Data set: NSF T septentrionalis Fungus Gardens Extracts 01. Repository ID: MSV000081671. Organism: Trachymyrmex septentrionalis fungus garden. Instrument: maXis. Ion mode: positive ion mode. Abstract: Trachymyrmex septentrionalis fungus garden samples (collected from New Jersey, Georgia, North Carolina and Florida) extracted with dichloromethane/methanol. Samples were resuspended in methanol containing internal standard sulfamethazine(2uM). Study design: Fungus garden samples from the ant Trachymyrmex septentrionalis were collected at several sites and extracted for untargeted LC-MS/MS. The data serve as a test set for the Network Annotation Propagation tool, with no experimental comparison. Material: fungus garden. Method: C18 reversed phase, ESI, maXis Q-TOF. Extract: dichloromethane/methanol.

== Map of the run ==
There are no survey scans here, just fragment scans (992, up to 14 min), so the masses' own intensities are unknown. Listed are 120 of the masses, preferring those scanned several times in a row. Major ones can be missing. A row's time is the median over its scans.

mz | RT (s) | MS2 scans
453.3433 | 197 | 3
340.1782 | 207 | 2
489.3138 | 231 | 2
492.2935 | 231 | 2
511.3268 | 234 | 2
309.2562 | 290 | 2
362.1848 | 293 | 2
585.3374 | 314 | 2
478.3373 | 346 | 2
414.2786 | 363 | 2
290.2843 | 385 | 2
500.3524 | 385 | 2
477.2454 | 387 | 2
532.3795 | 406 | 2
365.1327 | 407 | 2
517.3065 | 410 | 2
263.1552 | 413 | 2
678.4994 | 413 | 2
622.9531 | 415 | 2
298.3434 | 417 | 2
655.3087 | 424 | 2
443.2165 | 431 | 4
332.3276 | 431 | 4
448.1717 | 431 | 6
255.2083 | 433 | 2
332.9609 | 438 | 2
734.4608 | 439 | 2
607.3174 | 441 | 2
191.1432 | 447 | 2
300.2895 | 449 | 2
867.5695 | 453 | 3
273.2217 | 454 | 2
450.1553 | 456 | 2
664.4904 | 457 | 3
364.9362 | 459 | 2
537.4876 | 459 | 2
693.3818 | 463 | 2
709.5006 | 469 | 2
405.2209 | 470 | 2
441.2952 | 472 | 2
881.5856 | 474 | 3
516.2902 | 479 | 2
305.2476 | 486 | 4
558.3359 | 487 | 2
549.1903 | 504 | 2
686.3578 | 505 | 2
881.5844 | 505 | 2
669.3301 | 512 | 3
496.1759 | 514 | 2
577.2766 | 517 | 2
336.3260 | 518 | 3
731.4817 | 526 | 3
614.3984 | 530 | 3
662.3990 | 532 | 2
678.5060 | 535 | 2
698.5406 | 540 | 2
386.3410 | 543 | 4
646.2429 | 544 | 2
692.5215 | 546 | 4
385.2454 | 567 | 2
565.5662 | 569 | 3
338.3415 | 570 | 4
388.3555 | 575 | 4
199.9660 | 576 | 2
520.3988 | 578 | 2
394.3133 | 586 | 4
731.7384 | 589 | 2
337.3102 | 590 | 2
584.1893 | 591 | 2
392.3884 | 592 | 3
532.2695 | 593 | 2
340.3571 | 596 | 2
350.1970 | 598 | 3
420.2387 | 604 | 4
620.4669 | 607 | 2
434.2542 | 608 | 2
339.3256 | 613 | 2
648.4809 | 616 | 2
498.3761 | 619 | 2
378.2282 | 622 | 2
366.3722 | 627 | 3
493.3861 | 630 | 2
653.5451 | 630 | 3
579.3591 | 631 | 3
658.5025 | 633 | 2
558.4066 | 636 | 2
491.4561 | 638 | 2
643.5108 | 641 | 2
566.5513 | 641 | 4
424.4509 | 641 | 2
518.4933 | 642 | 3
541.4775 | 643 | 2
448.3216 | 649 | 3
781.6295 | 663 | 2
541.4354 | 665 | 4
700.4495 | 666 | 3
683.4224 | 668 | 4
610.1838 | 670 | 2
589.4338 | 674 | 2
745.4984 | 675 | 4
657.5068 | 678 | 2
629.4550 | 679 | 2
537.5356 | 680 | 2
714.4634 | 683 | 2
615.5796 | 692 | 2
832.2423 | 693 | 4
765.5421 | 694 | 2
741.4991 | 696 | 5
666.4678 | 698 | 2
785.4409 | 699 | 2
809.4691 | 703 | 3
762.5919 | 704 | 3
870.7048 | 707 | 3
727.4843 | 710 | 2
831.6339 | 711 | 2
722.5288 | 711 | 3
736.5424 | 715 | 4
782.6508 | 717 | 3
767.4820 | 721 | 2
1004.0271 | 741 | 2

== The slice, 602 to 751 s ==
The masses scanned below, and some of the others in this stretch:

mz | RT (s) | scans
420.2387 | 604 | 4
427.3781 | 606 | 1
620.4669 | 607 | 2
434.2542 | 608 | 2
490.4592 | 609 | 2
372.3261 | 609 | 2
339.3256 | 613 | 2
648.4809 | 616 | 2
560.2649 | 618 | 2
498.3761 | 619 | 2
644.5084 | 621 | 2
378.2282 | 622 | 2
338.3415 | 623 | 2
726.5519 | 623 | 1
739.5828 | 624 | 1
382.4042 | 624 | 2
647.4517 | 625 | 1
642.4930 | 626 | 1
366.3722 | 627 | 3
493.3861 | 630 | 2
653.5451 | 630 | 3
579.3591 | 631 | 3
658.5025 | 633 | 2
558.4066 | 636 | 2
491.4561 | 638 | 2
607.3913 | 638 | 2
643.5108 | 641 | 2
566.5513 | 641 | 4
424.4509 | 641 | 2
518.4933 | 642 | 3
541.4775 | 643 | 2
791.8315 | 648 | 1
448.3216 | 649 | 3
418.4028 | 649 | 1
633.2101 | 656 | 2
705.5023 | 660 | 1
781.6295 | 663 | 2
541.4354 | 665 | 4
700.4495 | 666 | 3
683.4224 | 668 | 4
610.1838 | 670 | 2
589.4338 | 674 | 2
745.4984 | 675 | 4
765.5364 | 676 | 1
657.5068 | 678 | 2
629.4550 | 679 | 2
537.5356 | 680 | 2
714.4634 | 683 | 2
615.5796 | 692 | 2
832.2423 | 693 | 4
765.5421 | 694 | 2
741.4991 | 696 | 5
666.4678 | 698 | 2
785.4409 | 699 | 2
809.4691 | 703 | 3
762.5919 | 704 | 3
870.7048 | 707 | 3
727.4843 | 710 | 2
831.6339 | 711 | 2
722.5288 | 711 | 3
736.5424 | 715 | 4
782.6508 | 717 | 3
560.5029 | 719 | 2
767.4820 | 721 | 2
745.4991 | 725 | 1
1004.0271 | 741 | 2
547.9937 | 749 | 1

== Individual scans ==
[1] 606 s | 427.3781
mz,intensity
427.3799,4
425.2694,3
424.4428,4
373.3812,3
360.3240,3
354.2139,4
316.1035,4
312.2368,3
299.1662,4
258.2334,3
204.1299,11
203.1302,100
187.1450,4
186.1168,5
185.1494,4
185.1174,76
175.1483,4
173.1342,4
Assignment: Ion formula probably C26H51O4+. Some main peaks are unassigned, so the spectrum may be mixed.

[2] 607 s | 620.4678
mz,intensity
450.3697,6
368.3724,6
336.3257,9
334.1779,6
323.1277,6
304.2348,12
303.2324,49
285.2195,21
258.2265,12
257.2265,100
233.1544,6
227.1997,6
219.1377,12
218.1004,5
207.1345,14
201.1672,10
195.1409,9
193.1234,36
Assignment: Ion formula probably C40H62NO4+. A better scan would help confirm this. Estimated probability 0.77.
Annotated peaks: 219.1377 = C14H19O2+; 227.1997 = C14H27O2+; 233.1544 = C15H21O2+; 257.2265 = C19H29+; 303.2324 = C20H31O2+; 323.1277 = C20H19O4+; 336.3257 = C22H42NO+

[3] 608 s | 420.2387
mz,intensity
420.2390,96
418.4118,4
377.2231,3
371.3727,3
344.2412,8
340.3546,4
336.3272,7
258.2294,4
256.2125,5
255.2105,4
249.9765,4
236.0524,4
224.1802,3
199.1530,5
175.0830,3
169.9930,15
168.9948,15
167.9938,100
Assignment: Ion formula probably C24H38NOS2+. Estimated probability 0.71.
Annotated peaks: 167.9938 = C7H6NS2+; 255.2105 = C19H27+; 344.2412 = C22H34NS+ loss of C2H4OS; 420.2390 = C24H38NOS2+ precursor
Ranked candidates for C24H37NOS2 [M+H]+: 0.20 CCCCCCCCCCCCCCCCC(=O)Sc1nc2ccccc2s1 (in silico); 0.80 none of these

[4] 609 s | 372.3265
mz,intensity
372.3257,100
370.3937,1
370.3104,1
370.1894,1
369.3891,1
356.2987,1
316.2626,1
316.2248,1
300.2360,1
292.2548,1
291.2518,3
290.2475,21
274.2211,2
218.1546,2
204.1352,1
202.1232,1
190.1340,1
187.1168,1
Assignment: C25H42NO+; most likely C25H41NO as [M+H]+. No structure assigned. Estimated probability 0.80.
Annotated peaks: 218.1546 = C14H20NO+; 290.2475 = C19H32NO+ loss of C6H10; 316.2626 = C21H34NO+ loss of C4H8; 372.3257 = C25H42NO+ precursor

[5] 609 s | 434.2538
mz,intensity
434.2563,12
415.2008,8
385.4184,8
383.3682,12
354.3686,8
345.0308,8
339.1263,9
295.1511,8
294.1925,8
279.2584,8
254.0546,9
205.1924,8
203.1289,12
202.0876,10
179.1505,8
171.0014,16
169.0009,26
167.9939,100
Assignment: Ion formula probably C24H36NO6+. A better scan would help confirm this.

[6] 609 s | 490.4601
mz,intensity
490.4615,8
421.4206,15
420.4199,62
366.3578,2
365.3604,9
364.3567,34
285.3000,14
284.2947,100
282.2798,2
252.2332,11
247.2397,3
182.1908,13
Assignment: Ion formula probably C32H60NO2+. A better scan would help confirm this. Estimated probability 0.74.
Annotated peaks: 182.1908 = C12H24N+; 284.2947 = C18H38NO+; 364.3567 = C24H46NO+; 420.4199 = C28H54NO+ loss of C4H6O; 490.4615 = C32H60NO2+ precursor

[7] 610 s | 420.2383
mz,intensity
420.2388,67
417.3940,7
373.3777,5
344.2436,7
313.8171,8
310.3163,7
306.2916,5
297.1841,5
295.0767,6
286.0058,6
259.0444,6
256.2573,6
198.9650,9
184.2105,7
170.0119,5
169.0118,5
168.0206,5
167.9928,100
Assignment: Ion formula probably C24H38NOS2+. A better scan would help confirm this. Estimated probability 0.69.
Annotated peaks: 167.9928 = C7H6NS2+; 420.2388 = C24H38NOS2+ precursor
Ranked candidates for C24H37NOS2 [M+H]+: 0.13 CCCCCCCCCCCCCCCCC(=O)Sc1nc2ccccc2s1 (in silico); 0.87 none of these

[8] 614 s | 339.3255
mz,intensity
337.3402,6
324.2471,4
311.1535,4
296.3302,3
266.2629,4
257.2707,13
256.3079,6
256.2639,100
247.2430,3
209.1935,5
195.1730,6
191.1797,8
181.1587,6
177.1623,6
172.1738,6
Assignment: Ion formula probably C22H43O2+. A better scan would help confirm this. Some main peaks are unassigned, so the spectrum may be mixed.

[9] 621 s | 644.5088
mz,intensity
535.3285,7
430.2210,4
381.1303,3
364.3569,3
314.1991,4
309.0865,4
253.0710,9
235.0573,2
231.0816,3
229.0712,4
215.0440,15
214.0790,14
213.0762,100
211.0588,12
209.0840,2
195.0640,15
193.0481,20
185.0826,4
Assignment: Ion formula probably C36H70NO8+. A better scan would help confirm this. Estimated probability 0.69.
Annotated peaks: 213.0762 = C10H13O5+; 229.0712 = C10H13O6+; 253.0710 = C12H13O6+

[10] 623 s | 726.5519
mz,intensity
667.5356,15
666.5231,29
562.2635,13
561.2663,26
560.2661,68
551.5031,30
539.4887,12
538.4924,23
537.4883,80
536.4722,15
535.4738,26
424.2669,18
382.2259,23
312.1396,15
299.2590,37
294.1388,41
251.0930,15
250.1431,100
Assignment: Ion formula probably C41H76NO9+. A better scan would help confirm this. Estimated probability 0.80.
Annotated peaks: 250.1431 = C14H20NO3+; 251.0930 = C16H13NO2+•; 294.1388 = C23H18+•; 299.2590 = C18H35O3+; 535.4738 = C34H63O4+; 537.4883 = C34H65O4+; 551.5031 = C35H67O4+; 667.5356 = C39H73NO7+•

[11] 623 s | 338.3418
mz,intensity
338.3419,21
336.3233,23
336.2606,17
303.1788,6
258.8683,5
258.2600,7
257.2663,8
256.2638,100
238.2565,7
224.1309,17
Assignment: Tentatively N-cyclohexylhexadecanamide, CCCCCCCCCCCCCCCC(=O)NC1CCCCC1 or a related isomer (C22H43NO, [M+H]+). A better scan would help confirm this. Estimated probability 0.67.
Annotated peaks: 256.2638 = C16H34NO+ loss of C6H10; 338.3419 = C22H44NO+ precursor

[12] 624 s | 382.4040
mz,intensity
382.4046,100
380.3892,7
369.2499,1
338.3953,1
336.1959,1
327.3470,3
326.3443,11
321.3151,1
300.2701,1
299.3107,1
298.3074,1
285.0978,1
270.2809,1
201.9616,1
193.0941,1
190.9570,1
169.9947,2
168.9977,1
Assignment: Ion formula probably C25H52NO+. A better scan would help confirm this.

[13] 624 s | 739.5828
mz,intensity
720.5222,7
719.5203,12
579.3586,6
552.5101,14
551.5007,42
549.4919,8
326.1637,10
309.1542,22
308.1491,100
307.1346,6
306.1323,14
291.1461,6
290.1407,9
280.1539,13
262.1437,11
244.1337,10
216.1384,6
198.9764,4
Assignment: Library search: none. Tentative formulas, best first: C42H79N2O8+, score 0.41.

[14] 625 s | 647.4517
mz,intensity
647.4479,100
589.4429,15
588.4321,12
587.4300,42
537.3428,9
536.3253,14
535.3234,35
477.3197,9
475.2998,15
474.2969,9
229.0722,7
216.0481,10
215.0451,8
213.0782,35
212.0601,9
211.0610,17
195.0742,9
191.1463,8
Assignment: Ion formula probably C36H64NaO8+. A better scan would help confirm this.

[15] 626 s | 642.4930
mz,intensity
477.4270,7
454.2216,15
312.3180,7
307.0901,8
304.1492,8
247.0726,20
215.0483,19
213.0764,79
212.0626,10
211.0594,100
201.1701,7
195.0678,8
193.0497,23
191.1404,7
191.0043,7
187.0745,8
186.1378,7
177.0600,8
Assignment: C36H68NO8+; most likely C36H64O8 as [M+NH4]+. No structure assigned. This ion alone may not settle the call. Estimated probability 0.72.
Annotated peaks: 187.0745 = C12H11O2+; 193.0497 = C10H9O4+; 211.0594 = C10H11O5+; 213.0764 = C10H13O5+

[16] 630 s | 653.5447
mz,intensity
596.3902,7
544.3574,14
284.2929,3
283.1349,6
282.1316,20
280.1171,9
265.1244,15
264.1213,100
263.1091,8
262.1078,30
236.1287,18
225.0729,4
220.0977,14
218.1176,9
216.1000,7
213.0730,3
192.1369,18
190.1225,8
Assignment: Ion formula probably C38H73N2O6+. This ion alone may not settle the call.

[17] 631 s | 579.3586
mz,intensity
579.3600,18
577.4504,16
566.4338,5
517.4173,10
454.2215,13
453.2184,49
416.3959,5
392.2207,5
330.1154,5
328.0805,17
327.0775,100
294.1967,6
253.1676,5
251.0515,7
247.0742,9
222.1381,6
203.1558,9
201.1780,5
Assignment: Ion formula probably C36H52O4P+. Estimated probability 0.71.
Annotated peaks: 327.0775 = C18H16O4P+; 453.2184 = C27H34O4P+; 579.3600 = C36H52O4P+ precursor
Ranked candidates for C36H51O4P [M+H]+: 0.18 bis(2-nonylphenyl) phenyl phosphate, CCCCCCCCCc1ccccc1OP(=O)(Oc1ccccc1)Oc1ccccc1CCCCCCCCC; 0.14 bis(4-nonylphenyl) phenyl phosphate, CCCCCCCCCc1ccc(OP(=O)(Oc2ccccc2)Oc2ccc(CCCCCCCCC)cc2)cc1; 0.68 none of these

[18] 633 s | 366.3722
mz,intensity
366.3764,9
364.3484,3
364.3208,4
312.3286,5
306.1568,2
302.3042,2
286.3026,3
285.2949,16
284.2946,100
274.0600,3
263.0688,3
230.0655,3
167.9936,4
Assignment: C24H48NO+; most likely C24H47NO as [M+H]+. No structure assigned. A better scan would help confirm this. Estimated probability 0.84.
Annotated peaks: 284.2946 = C18H38NO+ loss of C6H10; 366.3764 = C24H48NO+ precursor
Ranked candidates for C24H47NO [M+H]+: 0.23 N-cyclohexyloctadecanamide, CCCCCCCCCCCCCCCCCC(=O)NC1CCCCC1; 0.77 none of these

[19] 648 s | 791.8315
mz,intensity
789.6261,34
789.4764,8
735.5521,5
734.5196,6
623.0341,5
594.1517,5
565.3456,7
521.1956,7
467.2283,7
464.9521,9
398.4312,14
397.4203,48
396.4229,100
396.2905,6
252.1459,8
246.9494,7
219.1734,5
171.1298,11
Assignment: Ion formula probably C52H107N2O2+. This ion alone may not settle the call.

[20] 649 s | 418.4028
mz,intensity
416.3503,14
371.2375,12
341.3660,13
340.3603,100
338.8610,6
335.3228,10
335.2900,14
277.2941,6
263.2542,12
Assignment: Ion formula probably C26H53NNaO+. This ion alone may not settle the call.

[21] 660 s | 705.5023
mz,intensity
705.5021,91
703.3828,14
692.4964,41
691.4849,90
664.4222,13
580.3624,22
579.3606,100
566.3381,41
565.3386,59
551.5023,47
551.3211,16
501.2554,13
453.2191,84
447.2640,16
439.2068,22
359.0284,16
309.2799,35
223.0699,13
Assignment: Ion formula probably C45H70O4P+. A better scan would help confirm this.

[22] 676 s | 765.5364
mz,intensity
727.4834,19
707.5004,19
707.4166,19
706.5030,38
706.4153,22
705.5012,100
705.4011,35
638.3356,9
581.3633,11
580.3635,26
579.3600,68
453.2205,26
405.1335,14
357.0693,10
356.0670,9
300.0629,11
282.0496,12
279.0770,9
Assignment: Ion formula probably C42H79NaO8P+. This ion alone may not settle the call. Some main peaks are unassigned, so the spectrum may be mixed.

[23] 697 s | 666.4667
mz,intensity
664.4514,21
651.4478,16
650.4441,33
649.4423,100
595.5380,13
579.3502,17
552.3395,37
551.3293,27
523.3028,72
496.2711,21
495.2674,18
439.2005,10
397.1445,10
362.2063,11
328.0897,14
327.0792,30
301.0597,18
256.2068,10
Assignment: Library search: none. Tentative formulas, best first: C36H64N3O8+, score 0.70. Under C36H64N3O8+: fragments: 649.4423 C36H61N2O8+, 523.3028 C27H43N2O8+, 495.2674 C25H39N2O8+, 362.2063 C19H28N3O4+, 256.2068 C18H26N+. Losses from the precursor: NH3 to 649.4423.

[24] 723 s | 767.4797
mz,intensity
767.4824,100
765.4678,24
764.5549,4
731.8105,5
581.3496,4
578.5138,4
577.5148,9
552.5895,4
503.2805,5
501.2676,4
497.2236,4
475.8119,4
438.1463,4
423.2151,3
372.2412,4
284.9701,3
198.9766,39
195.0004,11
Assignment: Ion formula probably C40H73NaO10P+. A better scan would help confirm this.

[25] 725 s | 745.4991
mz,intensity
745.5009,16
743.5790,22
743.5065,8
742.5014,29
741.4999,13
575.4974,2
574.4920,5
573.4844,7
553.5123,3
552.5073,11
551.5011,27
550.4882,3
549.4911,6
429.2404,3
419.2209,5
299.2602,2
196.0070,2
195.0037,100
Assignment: C38H75NaO10P+; most likely C38H75O10P as [M+Na]+. No structure assigned. Estimated probability 0.93. Class: Glycerophospholipids.
Annotated peaks: 195.0037 = C3H9NaO6P+; 419.2209 = C20H36O7P+; 745.5009 = C38H75NaO10P+ precursor

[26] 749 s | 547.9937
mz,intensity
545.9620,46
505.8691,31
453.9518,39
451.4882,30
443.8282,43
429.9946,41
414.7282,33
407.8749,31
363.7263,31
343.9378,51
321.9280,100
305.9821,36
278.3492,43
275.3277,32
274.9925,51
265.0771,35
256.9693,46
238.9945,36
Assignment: Reads as inorganic or metal-containing ion. Estimated probability 0.65.

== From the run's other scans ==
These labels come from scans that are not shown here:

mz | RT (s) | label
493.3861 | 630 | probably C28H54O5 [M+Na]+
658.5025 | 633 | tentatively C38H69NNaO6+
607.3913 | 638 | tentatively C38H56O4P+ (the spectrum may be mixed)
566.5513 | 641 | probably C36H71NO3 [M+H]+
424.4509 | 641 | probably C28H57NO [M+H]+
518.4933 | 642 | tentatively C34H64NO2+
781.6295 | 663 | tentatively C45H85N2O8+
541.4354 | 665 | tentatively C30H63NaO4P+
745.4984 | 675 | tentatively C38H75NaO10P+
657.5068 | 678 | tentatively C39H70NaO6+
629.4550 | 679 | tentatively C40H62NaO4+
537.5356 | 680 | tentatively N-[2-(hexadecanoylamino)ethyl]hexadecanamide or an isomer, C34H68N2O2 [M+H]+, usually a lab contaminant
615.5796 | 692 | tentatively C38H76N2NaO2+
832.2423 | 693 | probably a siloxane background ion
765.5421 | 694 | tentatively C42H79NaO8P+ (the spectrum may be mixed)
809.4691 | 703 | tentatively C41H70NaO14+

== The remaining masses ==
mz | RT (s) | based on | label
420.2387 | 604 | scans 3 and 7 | tentatively C24H38NOS2+
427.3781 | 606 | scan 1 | tentatively C26H51O4+ (the spectrum may be mixed)
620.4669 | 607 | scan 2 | tentatively C40H62NO4+
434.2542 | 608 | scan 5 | tentatively C24H36NO6+
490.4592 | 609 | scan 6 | tentatively C32H60NO2+
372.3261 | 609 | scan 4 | probably C25H41NO [M+H]+
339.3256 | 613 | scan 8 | tentatively C22H43O2+ (the spectrum may be mixed)
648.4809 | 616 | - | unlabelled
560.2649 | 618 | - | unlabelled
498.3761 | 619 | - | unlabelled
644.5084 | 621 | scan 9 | tentatively C36H70NO8+
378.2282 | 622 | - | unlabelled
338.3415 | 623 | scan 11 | tentatively N-cyclohexylhexadecanamide or an isomer, C22H43NO [M+H]+, usually a lab contaminant
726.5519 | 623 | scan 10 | tentatively C41H76NO9+
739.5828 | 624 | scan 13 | unlabelled
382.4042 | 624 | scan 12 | tentatively C25H52NO+
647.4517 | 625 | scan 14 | tentatively C36H64NaO8+
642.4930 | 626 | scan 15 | probably C36H64O8 [M+NH4]+
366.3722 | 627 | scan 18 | probably C24H47NO [M+H]+
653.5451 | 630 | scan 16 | tentatively C38H73N2O6+
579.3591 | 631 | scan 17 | tentatively C36H52O4P+
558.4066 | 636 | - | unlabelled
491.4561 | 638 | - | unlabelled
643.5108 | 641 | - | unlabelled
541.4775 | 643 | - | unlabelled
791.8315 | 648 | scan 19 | tentatively C52H107N2O2+
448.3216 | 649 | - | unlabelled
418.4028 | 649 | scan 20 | tentatively C26H53NNaO+
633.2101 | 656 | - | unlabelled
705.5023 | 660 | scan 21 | tentatively C45H70O4P+
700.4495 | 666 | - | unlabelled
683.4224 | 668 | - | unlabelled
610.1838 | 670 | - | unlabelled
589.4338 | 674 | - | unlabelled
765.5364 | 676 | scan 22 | tentatively C42H79NaO8P+ (the spectrum may be mixed)
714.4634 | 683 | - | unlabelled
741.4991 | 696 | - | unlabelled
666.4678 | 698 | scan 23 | unlabelled
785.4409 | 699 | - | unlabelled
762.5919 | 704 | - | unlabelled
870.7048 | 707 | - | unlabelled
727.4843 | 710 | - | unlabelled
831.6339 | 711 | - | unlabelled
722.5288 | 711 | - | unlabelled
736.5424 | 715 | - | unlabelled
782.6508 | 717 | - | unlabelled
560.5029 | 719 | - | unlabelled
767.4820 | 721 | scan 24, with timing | tentatively C40H73NaO10P+, though it may just be [M+2Na-H]+ of the molecule that gives 745.4991 (C38H75O10P)
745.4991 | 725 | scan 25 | probably C38H75O10P [M+Na]+
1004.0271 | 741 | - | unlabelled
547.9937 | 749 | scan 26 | probably an inorganic or metal-containing ion